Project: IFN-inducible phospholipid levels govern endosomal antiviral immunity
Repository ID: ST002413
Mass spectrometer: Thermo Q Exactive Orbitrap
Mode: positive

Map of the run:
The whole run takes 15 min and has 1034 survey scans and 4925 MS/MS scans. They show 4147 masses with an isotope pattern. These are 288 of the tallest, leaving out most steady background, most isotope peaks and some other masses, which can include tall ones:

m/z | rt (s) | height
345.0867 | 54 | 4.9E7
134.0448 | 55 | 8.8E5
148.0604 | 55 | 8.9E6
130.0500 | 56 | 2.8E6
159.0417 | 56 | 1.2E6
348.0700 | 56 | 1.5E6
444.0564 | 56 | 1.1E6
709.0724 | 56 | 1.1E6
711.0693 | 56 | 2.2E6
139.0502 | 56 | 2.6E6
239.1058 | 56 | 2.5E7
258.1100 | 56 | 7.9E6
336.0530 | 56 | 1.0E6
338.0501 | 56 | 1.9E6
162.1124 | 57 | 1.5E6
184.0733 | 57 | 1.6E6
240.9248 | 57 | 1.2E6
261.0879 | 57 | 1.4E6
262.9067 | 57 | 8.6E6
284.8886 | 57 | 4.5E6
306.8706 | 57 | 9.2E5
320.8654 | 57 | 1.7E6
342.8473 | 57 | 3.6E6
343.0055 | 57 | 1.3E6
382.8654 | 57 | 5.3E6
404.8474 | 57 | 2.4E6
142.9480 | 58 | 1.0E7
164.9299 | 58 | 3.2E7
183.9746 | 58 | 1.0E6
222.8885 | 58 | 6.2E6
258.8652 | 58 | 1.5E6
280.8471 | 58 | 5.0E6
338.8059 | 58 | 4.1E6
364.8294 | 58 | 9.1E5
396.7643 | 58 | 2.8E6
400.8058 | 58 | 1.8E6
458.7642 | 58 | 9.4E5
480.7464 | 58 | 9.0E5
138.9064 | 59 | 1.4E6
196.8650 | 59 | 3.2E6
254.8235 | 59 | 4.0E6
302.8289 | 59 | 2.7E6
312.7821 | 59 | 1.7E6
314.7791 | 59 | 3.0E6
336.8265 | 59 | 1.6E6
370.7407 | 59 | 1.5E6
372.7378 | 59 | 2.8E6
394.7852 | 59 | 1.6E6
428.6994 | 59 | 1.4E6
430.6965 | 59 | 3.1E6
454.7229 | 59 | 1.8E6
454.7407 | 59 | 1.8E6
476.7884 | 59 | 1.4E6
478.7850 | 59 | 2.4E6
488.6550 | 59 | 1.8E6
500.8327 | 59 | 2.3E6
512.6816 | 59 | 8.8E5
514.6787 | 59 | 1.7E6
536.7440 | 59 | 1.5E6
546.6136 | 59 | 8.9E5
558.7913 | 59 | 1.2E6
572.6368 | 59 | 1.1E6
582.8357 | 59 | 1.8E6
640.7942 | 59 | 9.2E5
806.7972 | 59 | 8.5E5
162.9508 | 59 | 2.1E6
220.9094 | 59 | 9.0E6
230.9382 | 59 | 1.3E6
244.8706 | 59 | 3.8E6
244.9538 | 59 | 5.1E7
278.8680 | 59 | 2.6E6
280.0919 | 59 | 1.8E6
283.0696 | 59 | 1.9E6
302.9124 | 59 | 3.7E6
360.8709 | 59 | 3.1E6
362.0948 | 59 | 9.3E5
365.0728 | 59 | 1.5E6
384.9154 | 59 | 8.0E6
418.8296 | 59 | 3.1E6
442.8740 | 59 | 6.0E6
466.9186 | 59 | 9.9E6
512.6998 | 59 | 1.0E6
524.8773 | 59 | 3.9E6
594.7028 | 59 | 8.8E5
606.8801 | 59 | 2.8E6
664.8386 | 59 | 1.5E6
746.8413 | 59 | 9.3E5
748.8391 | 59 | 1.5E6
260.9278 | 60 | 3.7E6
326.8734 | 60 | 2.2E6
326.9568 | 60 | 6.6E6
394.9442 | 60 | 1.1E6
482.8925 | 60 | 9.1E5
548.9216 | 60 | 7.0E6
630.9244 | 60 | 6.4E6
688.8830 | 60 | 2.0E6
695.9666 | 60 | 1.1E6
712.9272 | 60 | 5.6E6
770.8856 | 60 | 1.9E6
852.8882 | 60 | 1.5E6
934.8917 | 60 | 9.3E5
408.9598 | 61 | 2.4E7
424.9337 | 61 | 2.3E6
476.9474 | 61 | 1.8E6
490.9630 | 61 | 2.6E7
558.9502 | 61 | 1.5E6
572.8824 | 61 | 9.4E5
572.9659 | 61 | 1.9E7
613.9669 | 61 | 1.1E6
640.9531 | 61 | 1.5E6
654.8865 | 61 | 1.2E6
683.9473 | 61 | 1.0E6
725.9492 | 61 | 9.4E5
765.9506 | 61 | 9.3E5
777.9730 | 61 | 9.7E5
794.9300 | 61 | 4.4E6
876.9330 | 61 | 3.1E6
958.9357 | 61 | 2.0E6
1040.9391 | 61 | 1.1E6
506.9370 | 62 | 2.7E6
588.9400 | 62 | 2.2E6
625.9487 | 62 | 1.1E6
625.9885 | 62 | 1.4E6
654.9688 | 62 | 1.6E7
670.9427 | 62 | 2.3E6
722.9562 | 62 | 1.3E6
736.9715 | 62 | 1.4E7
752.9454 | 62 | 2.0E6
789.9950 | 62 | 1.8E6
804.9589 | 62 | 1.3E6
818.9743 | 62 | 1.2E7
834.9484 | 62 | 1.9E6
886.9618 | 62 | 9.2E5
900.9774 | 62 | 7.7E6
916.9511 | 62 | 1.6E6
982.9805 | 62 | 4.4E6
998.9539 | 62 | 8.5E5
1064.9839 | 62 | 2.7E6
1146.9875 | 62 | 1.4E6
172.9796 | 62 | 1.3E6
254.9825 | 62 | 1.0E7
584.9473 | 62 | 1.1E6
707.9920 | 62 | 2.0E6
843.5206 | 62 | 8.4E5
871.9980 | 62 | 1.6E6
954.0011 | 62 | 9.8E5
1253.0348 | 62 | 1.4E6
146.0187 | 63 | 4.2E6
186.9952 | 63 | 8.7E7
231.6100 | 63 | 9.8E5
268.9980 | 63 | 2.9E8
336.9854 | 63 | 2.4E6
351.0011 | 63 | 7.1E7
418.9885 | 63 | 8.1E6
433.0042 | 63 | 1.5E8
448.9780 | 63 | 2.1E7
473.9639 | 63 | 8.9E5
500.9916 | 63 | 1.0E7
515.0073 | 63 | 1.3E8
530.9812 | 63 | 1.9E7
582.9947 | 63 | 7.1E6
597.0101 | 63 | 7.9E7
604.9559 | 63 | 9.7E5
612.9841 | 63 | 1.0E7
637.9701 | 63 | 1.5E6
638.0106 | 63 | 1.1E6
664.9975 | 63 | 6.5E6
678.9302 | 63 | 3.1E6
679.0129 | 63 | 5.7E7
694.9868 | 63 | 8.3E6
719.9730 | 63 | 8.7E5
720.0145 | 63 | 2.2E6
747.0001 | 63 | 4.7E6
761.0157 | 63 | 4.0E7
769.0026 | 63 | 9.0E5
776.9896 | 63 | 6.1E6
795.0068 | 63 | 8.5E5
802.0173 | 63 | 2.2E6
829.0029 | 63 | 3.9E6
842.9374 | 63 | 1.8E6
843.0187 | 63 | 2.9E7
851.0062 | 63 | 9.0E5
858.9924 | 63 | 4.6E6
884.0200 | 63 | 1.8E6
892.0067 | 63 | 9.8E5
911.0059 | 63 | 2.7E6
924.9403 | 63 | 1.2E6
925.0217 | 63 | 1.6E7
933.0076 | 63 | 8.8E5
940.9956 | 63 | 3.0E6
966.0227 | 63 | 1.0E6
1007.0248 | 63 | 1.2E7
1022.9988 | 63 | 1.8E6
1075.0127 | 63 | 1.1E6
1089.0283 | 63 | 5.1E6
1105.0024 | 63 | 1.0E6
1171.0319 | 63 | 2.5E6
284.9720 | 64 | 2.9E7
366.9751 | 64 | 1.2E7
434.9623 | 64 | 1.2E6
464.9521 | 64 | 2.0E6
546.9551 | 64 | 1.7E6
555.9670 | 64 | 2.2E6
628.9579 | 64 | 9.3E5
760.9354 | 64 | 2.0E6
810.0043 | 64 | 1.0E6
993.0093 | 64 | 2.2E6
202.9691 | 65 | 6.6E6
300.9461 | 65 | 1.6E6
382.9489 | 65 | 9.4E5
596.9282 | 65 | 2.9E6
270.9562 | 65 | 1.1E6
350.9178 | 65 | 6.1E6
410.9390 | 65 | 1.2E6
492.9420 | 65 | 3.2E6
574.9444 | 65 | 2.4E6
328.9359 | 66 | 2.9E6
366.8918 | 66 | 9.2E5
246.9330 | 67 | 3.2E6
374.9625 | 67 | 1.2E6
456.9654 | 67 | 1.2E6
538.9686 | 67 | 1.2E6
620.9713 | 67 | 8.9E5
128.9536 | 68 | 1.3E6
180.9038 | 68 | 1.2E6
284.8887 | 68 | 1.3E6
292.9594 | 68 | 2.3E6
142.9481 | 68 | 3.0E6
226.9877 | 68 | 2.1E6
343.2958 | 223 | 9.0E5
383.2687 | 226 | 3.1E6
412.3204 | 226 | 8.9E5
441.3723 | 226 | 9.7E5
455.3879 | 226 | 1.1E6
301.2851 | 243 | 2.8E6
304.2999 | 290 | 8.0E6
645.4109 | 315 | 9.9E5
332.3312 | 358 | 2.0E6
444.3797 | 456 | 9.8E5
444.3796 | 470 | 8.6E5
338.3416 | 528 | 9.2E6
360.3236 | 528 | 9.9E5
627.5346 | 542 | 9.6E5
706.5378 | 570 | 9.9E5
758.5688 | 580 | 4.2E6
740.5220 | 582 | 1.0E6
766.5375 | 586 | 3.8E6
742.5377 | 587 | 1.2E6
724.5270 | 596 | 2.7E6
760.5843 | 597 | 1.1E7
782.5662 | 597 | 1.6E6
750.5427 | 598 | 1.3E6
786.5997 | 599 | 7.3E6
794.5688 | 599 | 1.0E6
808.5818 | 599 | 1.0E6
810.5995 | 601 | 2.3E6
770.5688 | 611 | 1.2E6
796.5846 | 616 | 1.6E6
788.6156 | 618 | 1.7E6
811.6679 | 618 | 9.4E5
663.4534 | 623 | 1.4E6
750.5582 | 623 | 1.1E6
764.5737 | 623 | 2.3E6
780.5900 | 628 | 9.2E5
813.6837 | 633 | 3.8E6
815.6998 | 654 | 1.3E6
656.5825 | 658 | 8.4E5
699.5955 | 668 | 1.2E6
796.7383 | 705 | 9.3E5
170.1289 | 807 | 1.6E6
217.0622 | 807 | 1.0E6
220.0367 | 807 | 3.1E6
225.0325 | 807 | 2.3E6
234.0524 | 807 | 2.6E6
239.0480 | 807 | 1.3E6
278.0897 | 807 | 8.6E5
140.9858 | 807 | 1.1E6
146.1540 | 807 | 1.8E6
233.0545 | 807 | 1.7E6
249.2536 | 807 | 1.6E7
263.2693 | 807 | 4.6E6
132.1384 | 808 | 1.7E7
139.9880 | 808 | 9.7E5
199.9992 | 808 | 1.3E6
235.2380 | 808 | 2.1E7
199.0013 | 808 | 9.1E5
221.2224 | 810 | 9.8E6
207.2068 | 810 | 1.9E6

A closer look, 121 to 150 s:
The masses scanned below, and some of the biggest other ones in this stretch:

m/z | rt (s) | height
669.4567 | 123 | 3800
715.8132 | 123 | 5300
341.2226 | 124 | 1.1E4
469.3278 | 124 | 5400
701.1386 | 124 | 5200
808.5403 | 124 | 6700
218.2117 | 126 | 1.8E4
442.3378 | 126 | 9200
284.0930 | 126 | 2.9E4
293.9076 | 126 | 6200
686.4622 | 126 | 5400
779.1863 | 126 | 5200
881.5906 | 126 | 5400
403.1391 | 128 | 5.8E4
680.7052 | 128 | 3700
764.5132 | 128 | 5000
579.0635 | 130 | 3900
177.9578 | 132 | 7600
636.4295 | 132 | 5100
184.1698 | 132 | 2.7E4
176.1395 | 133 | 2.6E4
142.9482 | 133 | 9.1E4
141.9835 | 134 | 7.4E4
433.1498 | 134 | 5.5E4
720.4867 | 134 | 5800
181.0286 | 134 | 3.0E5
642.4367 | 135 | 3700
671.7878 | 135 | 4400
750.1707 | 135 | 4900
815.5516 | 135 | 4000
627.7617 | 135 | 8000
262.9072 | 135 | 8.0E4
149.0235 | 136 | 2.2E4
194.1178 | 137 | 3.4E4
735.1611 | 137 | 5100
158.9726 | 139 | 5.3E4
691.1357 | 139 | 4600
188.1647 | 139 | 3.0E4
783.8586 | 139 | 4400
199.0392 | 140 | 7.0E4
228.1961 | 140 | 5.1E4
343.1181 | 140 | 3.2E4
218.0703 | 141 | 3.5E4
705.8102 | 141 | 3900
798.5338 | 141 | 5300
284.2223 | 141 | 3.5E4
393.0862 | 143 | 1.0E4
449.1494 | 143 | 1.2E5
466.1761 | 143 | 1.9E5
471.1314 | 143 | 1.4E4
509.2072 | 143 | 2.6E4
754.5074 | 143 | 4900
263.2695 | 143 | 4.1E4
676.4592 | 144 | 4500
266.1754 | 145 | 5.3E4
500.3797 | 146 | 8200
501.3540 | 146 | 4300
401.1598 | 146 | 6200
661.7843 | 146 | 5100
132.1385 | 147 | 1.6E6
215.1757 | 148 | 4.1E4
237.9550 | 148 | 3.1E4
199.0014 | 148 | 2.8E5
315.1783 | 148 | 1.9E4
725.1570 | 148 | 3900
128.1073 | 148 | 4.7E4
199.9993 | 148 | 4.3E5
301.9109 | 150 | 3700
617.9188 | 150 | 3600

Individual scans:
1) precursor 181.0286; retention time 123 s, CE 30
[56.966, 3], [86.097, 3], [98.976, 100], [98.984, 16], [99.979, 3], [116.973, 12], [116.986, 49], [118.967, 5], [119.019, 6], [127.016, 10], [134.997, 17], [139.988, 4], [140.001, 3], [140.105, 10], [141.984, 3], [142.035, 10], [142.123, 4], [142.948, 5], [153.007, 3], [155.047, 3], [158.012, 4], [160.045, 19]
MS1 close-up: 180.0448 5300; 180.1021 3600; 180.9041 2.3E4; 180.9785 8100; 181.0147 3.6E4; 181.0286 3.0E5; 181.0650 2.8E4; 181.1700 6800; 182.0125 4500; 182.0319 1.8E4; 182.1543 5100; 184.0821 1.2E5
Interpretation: Probably not a sample metabolite as such: calcium adduct ion, CaC6H9N2O2+.

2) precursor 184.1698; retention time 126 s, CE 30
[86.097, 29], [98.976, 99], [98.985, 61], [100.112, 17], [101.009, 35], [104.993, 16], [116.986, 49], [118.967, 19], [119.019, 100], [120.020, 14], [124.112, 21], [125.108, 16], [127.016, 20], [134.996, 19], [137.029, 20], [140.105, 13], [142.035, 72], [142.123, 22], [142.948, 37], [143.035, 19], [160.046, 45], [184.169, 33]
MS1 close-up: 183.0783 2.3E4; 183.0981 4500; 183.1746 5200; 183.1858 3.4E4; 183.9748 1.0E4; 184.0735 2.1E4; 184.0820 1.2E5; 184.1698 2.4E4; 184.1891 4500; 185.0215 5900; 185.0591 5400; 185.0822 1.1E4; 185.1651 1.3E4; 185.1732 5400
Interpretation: Best ion formula, uncertain: C11H22NO+. This spectrum alone may not be enough to confirm it. Much of the strong signal is not assigned to this ion. The spectrum may be mixed.

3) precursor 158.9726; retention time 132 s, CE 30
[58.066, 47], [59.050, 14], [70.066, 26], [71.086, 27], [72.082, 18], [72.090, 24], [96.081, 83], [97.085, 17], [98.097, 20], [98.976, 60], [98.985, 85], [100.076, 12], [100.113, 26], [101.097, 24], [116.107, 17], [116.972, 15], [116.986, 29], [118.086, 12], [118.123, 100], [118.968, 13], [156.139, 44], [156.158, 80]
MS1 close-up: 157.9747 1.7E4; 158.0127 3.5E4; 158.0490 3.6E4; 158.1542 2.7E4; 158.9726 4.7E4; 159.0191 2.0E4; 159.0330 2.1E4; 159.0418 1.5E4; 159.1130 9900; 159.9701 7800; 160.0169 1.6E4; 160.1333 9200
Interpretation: No formula scored well. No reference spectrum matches. The spectrum may be mixed.

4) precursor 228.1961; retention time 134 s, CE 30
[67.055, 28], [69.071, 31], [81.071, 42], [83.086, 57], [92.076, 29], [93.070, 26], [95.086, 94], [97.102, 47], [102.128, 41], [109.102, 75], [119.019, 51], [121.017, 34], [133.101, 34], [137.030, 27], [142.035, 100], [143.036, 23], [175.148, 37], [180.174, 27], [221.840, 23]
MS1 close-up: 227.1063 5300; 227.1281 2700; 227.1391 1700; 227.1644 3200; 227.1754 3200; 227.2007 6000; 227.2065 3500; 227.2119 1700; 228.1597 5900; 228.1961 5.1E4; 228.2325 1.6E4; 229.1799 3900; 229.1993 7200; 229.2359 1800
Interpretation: Fragments: 109.102 C8H13+, 95.086 C7H11+. The ion is C13H26NO2+.

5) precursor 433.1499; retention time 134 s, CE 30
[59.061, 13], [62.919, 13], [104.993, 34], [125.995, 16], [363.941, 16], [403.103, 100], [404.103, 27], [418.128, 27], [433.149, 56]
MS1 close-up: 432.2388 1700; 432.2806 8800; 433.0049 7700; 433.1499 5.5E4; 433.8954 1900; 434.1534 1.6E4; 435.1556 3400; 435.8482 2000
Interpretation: Best ion formula, uncertain: C22H25O9+. This scan alone may not settle the call.
Structure candidates for C22H24O9 [M+H]+, most likely first: COc1c(O)ccc2c(C3OC(CO)C(O)C(O)C3O)c3cc(C)cc(O)c3c(O)c12 0.15 | not listed 0.85

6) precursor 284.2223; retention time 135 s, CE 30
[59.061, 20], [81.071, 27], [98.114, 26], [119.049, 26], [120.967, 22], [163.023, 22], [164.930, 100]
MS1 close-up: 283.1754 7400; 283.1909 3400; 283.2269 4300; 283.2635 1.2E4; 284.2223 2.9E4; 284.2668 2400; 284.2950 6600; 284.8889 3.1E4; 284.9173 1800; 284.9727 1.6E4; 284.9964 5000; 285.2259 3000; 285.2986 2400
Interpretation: Best ion formula, uncertain: C16H30NO3+. This scan alone may not settle the call. Much of the strong signal is not assigned to this ion. The spectrum may be mixed.

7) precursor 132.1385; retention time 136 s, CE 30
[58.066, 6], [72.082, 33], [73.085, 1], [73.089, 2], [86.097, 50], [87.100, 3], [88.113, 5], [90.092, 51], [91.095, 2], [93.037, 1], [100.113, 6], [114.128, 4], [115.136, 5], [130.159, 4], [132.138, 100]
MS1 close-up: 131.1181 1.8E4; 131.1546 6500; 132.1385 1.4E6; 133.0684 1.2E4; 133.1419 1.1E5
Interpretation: Mass differences fit CH4O to 100.113, C3H6 to 90.092, C2H6O to 86.097. Assigned product ions: 90.092 C4H12NO+, 86.097 C5H12N+. Likely formula C7H17NO ([M+H]+, ion C7H18NO+). Class: Organonitrogen compounds.
Structure candidates for C7H17NO [M+H]+, most likely first: N-methyl-N-propylpropan-1-amine oxide, CCC[N+](C)([O-])CCC (in silico) 0.13 | not listed 0.87

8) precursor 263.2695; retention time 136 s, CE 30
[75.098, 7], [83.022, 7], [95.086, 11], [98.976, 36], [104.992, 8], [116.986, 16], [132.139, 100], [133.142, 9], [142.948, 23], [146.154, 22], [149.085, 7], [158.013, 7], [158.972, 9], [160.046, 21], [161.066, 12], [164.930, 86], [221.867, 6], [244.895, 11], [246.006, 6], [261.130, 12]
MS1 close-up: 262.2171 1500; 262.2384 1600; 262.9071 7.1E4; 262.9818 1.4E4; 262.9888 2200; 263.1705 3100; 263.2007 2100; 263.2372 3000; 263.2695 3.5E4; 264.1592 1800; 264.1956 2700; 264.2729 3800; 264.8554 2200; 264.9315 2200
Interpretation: Best ion formula, uncertain: C14H35N2O2+. Much of the strong signal is not assigned to this ion. The spectrum may be mixed.

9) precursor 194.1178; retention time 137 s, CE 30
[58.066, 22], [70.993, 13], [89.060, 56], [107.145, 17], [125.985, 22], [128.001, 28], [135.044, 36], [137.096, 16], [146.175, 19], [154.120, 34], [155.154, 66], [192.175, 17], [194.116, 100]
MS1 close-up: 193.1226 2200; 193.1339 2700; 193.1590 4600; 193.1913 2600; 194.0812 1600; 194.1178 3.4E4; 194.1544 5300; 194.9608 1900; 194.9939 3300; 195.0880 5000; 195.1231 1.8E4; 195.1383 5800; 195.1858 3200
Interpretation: Low-mass fragments fit 137.096 C9H13O+, 89.060 C4H9O2+. Commonly read as 89.060 (polyethylene glycol unit), though other structures fit. No formula scored well. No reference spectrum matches.

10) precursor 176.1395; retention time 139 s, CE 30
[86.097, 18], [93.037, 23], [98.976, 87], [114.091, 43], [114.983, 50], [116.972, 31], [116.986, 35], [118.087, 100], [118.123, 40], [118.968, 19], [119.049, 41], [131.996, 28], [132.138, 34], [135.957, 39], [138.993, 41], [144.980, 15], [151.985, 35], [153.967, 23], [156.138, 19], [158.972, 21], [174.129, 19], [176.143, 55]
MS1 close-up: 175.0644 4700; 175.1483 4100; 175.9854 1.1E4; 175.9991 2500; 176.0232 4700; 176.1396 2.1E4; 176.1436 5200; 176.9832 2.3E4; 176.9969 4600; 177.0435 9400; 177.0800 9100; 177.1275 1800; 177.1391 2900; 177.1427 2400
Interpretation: Low-mass fragments fit 118.123 C6H16NO+, 118.087 C5H12NO2+, 114.091 C6H12NO+, 86.097 C5H12N+. Commonly read as 86.097 (leucine or isoleucine immonium), though other structures fit. No formula scored well. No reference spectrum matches. The spectrum may be mixed.

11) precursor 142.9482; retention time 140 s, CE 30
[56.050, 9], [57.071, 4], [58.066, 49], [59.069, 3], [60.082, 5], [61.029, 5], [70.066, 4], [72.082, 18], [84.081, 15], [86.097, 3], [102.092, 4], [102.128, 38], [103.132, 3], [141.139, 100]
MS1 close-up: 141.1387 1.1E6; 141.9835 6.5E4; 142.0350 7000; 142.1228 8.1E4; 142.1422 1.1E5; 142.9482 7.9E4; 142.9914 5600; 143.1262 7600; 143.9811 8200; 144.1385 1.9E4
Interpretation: No formula scored well. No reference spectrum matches.

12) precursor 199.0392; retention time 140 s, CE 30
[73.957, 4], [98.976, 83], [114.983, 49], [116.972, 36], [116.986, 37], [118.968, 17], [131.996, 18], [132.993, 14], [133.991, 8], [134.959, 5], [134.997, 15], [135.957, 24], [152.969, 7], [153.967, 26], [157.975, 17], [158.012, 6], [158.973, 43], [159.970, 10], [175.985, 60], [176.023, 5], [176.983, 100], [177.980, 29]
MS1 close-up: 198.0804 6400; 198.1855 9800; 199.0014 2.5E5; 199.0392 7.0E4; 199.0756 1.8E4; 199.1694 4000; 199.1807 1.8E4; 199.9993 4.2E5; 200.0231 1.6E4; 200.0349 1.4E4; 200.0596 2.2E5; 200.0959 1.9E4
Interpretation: Likely inorganic or metal-containing ion. The spectrum may be mixed.

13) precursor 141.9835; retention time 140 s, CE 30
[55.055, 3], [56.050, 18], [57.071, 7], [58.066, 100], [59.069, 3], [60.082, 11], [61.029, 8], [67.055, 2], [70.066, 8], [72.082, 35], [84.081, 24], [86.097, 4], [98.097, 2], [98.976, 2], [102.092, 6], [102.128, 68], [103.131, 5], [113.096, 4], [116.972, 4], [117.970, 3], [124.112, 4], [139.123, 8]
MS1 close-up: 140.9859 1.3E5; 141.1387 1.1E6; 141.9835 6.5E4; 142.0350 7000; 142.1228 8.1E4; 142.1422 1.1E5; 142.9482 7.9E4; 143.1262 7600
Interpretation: No formula scored well. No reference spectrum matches. The spectrum may be mixed.

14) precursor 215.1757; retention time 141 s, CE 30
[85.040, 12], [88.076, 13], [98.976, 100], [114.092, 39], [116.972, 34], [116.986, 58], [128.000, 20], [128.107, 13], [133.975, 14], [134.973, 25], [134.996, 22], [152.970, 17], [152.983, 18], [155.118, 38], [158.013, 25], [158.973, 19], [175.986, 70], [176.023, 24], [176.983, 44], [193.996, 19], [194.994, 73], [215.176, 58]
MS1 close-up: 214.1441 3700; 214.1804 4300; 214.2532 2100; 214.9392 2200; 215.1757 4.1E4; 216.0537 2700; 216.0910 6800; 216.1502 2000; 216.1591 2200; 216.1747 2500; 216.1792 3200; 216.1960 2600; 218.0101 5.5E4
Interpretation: Low-mass fragments fit 128.107 C7H14NO+, 114.092 C6H12NO+, 88.076 C4H10NO+, 85.040 C3H5N2O+. No formula scored well. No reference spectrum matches.

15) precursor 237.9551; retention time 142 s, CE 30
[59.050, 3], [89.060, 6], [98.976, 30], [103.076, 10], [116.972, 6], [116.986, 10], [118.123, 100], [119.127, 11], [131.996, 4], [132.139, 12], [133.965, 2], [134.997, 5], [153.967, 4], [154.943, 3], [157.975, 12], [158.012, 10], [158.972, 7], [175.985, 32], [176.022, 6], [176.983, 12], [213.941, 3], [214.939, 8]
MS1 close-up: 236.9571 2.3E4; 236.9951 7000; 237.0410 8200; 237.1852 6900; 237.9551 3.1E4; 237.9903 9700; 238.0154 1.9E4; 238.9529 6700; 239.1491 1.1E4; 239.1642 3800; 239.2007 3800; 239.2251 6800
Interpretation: No formula scored well. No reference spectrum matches. The spectrum may be mixed.

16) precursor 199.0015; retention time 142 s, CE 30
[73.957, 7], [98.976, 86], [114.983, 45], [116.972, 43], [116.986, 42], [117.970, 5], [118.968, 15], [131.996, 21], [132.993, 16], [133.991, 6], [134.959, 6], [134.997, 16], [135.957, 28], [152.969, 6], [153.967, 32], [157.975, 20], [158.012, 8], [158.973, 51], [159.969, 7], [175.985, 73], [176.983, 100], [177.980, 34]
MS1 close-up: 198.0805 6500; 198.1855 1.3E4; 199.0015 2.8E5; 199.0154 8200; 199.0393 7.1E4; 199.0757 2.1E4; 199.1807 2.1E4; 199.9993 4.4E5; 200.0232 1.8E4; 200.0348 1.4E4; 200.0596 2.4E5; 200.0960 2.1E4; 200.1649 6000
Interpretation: Likely inorganic or metal-containing ion.

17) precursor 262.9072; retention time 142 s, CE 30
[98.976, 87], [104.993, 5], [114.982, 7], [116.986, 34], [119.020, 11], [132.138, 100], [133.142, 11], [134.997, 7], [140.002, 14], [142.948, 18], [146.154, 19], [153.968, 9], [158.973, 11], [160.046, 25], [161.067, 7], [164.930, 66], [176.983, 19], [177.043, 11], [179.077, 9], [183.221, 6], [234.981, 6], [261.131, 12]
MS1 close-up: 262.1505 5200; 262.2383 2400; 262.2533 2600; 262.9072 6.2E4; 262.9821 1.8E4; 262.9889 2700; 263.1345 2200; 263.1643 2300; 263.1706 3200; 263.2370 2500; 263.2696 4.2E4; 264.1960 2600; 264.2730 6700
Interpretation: Mass differences fit H3PO4 to 164.930. No formula scored well. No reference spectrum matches. The spectrum may be mixed.

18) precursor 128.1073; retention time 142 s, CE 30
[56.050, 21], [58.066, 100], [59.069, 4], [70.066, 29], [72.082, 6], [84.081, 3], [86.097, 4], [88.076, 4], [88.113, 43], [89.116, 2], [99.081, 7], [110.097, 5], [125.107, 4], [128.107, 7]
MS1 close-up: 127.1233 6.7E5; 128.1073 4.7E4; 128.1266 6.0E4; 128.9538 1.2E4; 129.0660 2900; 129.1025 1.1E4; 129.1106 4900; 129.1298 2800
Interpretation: Fragments: 70.066 C4H8N+, 58.066 C3H8N+. Likely formula C7H13NO ([M+H]+, ion C7H14NO+). The spectrum may be mixed.

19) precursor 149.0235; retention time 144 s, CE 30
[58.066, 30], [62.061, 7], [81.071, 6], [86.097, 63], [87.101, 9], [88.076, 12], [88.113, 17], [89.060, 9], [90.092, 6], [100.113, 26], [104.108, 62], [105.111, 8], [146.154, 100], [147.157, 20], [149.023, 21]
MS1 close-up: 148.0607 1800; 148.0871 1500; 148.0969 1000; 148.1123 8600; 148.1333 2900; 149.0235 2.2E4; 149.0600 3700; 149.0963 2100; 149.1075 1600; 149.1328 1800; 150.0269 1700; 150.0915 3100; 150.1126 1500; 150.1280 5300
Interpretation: No formula scored well. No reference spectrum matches.

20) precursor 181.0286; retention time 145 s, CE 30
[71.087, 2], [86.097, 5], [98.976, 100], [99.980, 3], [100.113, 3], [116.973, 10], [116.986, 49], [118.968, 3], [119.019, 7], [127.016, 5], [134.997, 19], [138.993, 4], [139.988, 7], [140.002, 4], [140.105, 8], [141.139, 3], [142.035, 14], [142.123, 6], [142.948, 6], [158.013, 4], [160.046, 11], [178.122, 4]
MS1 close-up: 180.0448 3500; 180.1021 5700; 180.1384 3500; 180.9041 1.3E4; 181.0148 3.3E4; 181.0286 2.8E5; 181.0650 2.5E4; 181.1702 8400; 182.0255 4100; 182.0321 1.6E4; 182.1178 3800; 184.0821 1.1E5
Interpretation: Probably not a sample metabolite as such: calcium adduct ion, CaC6H9N2O2+.

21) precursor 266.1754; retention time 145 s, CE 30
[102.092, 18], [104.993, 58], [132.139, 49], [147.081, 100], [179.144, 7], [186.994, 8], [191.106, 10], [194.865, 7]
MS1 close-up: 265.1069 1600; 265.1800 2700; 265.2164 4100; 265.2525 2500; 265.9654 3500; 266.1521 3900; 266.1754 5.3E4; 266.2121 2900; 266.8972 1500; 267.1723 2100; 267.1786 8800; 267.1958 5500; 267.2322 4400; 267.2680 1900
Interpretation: Fragment formulas: 147.081 C10H11O+, 132.139 C7H18NO+, 102.092 C5H12NO+. Best ion formula, uncertain: C15H24NO3+.

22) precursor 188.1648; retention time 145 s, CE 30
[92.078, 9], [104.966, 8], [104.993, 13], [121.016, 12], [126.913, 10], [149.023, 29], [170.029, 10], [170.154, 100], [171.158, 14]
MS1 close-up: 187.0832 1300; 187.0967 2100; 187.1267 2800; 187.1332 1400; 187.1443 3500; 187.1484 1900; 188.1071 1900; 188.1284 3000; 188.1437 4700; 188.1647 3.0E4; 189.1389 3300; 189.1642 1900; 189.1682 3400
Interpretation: Mass differences fit H2O to 170.154. Best ion formula, uncertain: C10H22NO2+. This scan alone may not settle the call.

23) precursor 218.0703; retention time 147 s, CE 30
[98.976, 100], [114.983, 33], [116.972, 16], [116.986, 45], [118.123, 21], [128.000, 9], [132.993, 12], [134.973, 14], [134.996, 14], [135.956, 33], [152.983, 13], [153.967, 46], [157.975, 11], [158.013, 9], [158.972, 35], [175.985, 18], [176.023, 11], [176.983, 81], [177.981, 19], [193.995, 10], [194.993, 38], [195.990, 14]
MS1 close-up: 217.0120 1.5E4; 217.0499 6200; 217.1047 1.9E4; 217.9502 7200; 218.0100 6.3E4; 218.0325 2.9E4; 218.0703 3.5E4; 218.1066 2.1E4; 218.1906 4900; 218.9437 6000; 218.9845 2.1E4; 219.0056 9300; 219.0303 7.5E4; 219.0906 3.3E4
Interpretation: No formula scored well. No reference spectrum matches. The spectrum may be mixed.

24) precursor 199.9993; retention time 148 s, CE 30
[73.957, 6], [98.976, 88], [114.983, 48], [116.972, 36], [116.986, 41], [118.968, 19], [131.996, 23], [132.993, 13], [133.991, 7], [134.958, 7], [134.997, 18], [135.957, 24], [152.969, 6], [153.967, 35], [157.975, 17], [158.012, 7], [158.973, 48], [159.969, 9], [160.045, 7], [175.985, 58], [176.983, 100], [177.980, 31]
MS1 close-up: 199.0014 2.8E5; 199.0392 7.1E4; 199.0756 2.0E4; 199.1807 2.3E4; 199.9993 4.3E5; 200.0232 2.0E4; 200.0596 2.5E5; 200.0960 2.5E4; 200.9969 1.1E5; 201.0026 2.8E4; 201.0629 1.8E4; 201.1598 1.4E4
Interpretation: Likely inorganic or metal-containing ion.

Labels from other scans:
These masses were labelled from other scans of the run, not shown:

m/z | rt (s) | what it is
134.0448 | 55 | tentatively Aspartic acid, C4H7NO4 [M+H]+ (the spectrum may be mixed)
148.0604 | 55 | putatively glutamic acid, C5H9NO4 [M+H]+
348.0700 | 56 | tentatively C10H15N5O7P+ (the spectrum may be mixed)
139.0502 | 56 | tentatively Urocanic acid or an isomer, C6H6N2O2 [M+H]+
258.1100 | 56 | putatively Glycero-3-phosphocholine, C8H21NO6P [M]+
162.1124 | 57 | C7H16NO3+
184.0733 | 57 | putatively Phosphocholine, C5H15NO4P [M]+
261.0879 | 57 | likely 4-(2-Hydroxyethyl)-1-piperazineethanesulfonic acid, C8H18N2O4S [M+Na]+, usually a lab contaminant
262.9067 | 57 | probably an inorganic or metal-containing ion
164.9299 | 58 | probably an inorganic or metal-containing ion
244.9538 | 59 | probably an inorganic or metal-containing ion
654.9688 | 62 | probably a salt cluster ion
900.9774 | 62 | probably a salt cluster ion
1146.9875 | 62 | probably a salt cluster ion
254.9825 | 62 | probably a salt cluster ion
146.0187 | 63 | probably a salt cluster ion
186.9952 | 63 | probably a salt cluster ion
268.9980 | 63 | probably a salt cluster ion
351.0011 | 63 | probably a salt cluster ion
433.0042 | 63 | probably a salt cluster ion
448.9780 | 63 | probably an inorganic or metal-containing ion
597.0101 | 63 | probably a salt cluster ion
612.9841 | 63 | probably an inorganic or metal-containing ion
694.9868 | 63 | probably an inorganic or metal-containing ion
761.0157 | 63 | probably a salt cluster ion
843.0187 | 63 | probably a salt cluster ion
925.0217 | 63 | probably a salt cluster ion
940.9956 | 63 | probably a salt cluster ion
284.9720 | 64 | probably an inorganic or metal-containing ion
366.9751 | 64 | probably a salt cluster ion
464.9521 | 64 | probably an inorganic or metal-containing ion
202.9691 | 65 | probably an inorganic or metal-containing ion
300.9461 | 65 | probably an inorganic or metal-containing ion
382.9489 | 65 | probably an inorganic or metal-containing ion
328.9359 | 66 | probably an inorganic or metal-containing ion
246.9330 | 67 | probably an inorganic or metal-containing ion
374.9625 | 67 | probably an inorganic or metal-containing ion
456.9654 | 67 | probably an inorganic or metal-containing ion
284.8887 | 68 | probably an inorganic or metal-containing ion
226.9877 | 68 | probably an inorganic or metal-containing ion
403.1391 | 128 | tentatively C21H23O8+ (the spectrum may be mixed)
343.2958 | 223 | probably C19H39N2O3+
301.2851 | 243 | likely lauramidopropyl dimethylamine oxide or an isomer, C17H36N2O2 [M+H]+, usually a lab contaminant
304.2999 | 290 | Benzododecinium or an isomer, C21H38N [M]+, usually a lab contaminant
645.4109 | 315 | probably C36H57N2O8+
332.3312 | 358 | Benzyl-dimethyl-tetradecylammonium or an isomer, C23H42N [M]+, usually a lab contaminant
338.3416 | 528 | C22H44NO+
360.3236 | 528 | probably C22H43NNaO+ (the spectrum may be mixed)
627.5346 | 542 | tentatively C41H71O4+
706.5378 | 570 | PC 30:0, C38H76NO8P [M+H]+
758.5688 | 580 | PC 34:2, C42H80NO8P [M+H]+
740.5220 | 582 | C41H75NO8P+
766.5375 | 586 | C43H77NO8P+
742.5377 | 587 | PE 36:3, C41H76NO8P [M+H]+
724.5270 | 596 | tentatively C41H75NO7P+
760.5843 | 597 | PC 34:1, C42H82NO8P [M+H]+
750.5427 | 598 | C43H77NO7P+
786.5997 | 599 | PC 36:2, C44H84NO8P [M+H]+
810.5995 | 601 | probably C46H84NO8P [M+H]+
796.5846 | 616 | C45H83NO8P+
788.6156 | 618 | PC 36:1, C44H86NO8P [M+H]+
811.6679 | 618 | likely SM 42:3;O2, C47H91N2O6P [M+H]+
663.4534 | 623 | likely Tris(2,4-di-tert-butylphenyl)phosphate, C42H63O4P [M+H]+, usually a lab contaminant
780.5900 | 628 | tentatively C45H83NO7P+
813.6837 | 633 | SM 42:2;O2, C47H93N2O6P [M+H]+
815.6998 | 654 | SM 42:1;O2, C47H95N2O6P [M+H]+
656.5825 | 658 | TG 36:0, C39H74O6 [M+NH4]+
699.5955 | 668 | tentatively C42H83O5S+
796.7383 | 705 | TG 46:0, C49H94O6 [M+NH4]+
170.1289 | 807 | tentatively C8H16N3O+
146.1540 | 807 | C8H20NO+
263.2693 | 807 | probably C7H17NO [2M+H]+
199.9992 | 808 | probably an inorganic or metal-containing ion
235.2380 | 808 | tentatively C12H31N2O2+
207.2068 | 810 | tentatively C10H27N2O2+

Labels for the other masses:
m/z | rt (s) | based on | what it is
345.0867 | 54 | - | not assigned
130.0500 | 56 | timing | probably [M+H-H2O]+ of the molecule that gives 148.0604 (putatively glutamic acid)
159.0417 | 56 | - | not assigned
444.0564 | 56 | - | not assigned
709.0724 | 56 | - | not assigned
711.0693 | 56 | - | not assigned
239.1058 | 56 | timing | probably [M+H]+ of the molecule that gives 261.0879 (C8H18N2O4S), usually a lab contaminant
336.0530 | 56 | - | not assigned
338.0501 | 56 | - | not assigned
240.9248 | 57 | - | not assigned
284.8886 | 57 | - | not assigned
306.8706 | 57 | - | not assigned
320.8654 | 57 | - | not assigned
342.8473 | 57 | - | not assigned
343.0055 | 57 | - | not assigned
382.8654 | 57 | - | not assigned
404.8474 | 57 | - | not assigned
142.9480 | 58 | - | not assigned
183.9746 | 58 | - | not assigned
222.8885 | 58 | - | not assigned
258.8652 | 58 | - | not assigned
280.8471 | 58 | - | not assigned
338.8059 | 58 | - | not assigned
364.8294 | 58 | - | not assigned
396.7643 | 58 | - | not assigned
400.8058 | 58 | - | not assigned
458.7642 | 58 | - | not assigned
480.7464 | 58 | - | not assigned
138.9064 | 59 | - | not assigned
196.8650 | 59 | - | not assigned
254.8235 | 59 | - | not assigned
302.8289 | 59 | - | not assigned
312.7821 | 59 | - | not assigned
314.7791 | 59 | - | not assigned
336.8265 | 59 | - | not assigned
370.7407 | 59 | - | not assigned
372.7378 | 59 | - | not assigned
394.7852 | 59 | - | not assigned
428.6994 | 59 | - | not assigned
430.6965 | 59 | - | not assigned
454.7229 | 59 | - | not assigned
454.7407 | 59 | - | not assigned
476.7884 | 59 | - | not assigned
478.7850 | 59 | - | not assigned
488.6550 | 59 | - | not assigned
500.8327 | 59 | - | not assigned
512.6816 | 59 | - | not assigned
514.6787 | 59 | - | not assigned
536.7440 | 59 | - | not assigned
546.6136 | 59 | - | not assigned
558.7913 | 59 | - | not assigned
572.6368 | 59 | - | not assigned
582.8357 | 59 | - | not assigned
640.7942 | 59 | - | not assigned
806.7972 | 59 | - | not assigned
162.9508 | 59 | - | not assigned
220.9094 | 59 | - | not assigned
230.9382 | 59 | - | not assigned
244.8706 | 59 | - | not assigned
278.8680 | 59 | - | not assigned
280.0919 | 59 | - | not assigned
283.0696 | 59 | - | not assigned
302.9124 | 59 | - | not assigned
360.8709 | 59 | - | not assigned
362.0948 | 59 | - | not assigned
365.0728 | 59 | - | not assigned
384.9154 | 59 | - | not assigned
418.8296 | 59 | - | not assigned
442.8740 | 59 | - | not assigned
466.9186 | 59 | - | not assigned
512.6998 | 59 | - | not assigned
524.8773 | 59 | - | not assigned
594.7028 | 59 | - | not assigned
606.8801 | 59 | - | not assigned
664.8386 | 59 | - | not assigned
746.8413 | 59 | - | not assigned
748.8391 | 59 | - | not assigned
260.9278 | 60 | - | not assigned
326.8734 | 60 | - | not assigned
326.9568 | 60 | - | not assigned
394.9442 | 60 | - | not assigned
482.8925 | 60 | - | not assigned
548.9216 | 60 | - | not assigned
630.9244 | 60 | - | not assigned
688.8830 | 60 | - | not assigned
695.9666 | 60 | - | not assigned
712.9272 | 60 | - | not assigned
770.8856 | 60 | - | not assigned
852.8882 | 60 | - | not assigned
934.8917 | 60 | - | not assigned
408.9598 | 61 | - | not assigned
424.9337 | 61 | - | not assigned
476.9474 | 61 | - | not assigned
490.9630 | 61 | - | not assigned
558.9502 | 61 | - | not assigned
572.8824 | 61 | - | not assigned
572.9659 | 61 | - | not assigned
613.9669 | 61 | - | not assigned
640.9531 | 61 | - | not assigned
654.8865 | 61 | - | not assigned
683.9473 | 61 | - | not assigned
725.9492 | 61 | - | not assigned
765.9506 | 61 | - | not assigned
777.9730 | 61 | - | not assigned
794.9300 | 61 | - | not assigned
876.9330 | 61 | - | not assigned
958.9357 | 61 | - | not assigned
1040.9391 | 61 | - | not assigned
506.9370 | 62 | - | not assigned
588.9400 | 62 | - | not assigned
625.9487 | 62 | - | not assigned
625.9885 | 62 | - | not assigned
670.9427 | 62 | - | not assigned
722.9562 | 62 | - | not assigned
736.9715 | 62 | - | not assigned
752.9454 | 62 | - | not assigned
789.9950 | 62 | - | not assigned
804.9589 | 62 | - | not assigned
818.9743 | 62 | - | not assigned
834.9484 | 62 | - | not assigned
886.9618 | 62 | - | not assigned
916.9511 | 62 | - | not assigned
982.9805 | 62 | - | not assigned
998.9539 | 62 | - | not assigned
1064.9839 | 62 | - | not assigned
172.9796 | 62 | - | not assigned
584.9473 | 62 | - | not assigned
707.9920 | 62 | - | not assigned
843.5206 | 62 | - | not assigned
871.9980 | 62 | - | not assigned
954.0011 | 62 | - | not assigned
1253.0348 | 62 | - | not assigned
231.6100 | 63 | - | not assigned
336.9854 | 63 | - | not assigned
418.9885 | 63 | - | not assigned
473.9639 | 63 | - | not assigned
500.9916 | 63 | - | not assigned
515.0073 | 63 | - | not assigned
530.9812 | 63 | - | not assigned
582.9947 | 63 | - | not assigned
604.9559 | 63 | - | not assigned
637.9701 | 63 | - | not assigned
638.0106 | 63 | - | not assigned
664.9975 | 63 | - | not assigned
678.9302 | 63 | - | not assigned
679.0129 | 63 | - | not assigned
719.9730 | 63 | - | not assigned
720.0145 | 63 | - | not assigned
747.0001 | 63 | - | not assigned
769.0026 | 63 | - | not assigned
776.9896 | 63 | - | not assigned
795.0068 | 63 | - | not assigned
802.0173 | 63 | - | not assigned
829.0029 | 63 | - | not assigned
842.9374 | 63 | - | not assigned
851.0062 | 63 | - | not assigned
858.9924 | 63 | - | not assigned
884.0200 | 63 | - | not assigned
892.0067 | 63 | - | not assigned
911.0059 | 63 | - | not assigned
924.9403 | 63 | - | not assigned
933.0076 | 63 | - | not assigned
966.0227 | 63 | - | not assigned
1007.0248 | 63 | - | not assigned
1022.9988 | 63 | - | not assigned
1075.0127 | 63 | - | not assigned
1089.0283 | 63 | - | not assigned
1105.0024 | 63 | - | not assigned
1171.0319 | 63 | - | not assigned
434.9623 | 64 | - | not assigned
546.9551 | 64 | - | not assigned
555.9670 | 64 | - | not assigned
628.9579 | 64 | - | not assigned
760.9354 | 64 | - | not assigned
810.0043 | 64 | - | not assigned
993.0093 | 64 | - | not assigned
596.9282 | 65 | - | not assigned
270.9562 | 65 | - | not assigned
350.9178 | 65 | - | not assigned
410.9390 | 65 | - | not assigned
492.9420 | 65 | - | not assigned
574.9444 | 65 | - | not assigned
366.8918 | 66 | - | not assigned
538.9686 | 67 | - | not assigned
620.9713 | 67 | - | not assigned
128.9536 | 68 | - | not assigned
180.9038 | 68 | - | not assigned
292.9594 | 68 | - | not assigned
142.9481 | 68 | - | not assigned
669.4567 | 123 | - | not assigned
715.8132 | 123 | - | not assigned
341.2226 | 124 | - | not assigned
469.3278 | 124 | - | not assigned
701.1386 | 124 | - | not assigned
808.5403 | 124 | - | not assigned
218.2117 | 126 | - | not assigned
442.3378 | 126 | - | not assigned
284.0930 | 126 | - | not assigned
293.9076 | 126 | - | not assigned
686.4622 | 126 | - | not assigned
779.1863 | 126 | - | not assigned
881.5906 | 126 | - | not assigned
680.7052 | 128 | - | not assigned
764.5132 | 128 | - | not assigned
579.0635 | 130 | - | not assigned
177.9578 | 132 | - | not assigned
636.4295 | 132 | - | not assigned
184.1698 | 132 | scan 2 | tentatively C11H22NO+ (the spectrum may be mixed)
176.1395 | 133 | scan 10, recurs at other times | not assigned (perhaps background, or a peak's tail)
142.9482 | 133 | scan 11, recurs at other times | not assigned (perhaps background, or a peak's tail)
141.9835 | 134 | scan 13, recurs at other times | not assigned (perhaps background, or a peak's tail)
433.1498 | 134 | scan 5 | tentatively C22H25O9+
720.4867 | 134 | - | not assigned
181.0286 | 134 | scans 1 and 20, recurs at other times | probably a calcium adduct ion (perhaps background, or a peak's tail)
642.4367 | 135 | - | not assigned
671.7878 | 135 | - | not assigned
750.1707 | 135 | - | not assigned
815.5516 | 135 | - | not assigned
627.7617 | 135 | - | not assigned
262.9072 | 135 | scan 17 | not assigned
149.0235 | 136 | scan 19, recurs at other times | not assigned (perhaps background, or a peak's tail)
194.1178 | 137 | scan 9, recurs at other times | not assigned (perhaps background, or a peak's tail)
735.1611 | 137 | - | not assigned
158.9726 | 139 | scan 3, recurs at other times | not assigned (perhaps background, or a peak's tail)
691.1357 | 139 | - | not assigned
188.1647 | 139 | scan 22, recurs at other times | tentatively C10H22NO2+ (perhaps background, or a peak's tail)
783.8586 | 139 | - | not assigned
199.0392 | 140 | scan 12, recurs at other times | probably an inorganic or metal-containing ion (perhaps background, or a peak's tail)
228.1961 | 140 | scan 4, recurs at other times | C13H26NO2+ (perhaps background, or a peak's tail)
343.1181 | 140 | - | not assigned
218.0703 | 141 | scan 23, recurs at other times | not assigned (perhaps background, or a peak's tail)
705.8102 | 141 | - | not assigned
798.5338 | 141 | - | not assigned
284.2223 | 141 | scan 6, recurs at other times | tentatively C16H30NO3+ (the spectrum may be mixed) (perhaps background, or a peak's tail)
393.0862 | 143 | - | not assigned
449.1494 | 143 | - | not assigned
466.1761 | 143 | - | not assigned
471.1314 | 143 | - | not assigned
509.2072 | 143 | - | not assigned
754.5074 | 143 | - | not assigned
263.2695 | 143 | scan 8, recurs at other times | tentatively C14H35N2O2+ (the spectrum may be mixed) (perhaps background, or a peak's tail)
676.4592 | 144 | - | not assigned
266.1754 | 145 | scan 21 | tentatively C15H24NO3+
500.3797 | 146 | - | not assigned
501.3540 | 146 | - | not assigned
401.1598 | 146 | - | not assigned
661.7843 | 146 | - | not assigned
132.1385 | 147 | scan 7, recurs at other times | probably C7H17NO [M+H]+ (perhaps background, or a peak's tail)
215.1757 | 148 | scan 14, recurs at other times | not assigned (perhaps background, or a peak's tail)
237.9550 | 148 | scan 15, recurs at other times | not assigned (perhaps background, or a peak's tail)
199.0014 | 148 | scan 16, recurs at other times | probably an inorganic or metal-containing ion (perhaps background, or a peak's tail)
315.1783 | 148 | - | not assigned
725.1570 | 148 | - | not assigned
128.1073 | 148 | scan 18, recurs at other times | probably C7H13NO [M+H]+ (the spectrum may be mixed) (perhaps background, or a peak's tail)
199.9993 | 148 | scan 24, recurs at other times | probably an inorganic or metal-containing ion (perhaps background, or a peak's tail)
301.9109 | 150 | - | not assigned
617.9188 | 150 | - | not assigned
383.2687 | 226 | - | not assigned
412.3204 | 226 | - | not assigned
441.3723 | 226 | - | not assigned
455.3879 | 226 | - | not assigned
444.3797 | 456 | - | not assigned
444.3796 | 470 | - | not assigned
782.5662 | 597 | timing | probably [M+Na]+ of the molecule that gives 760.5843 (PC 34:1)
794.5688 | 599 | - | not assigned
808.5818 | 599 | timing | probably [M+Na]+ of the molecule that gives 786.5997 (PC 36:2)
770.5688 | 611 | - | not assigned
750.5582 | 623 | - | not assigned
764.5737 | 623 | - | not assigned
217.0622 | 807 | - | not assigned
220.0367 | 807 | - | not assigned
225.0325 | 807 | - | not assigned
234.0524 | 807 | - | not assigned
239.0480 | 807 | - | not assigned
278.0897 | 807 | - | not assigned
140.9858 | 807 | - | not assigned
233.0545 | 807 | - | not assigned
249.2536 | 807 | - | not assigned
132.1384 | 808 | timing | probably [M+H]+ of the molecule that gives 263.2693 (C7H17NO)
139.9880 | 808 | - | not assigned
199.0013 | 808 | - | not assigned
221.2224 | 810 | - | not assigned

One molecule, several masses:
- At 55 s, 2 masses probably come from one molecule, putatively glutamic acid (C5H9NO4): 148.0604 [M+H]+ and 130.0500 [M+H-H2O]+.
- At 57 s, 2 masses probably come from one molecule, likely 4-(2-Hydroxyethyl)-1-piperazineethanesulfonic acid (C8H18N2O4S), usually a lab contaminant: 261.0879 [M+Na]+ and 239.1058 [M+H]+.
- At 597 s, 2 masses probably come from one molecule, PC 34:1 (C42H82NO8P): 760.5843 [M+H]+ and 782.5662 [M+Na]+.
- At 599 s, 2 masses probably come from one molecule, PC 36:2 (C44H84NO8P): 786.5997 [M+H]+ and 808.5818 [M+Na]+.
- At 807 s, 2 masses probably come from one molecule, C7H17NO: 263.2693 [2M+H]+ and 132.1384 [M+H]+.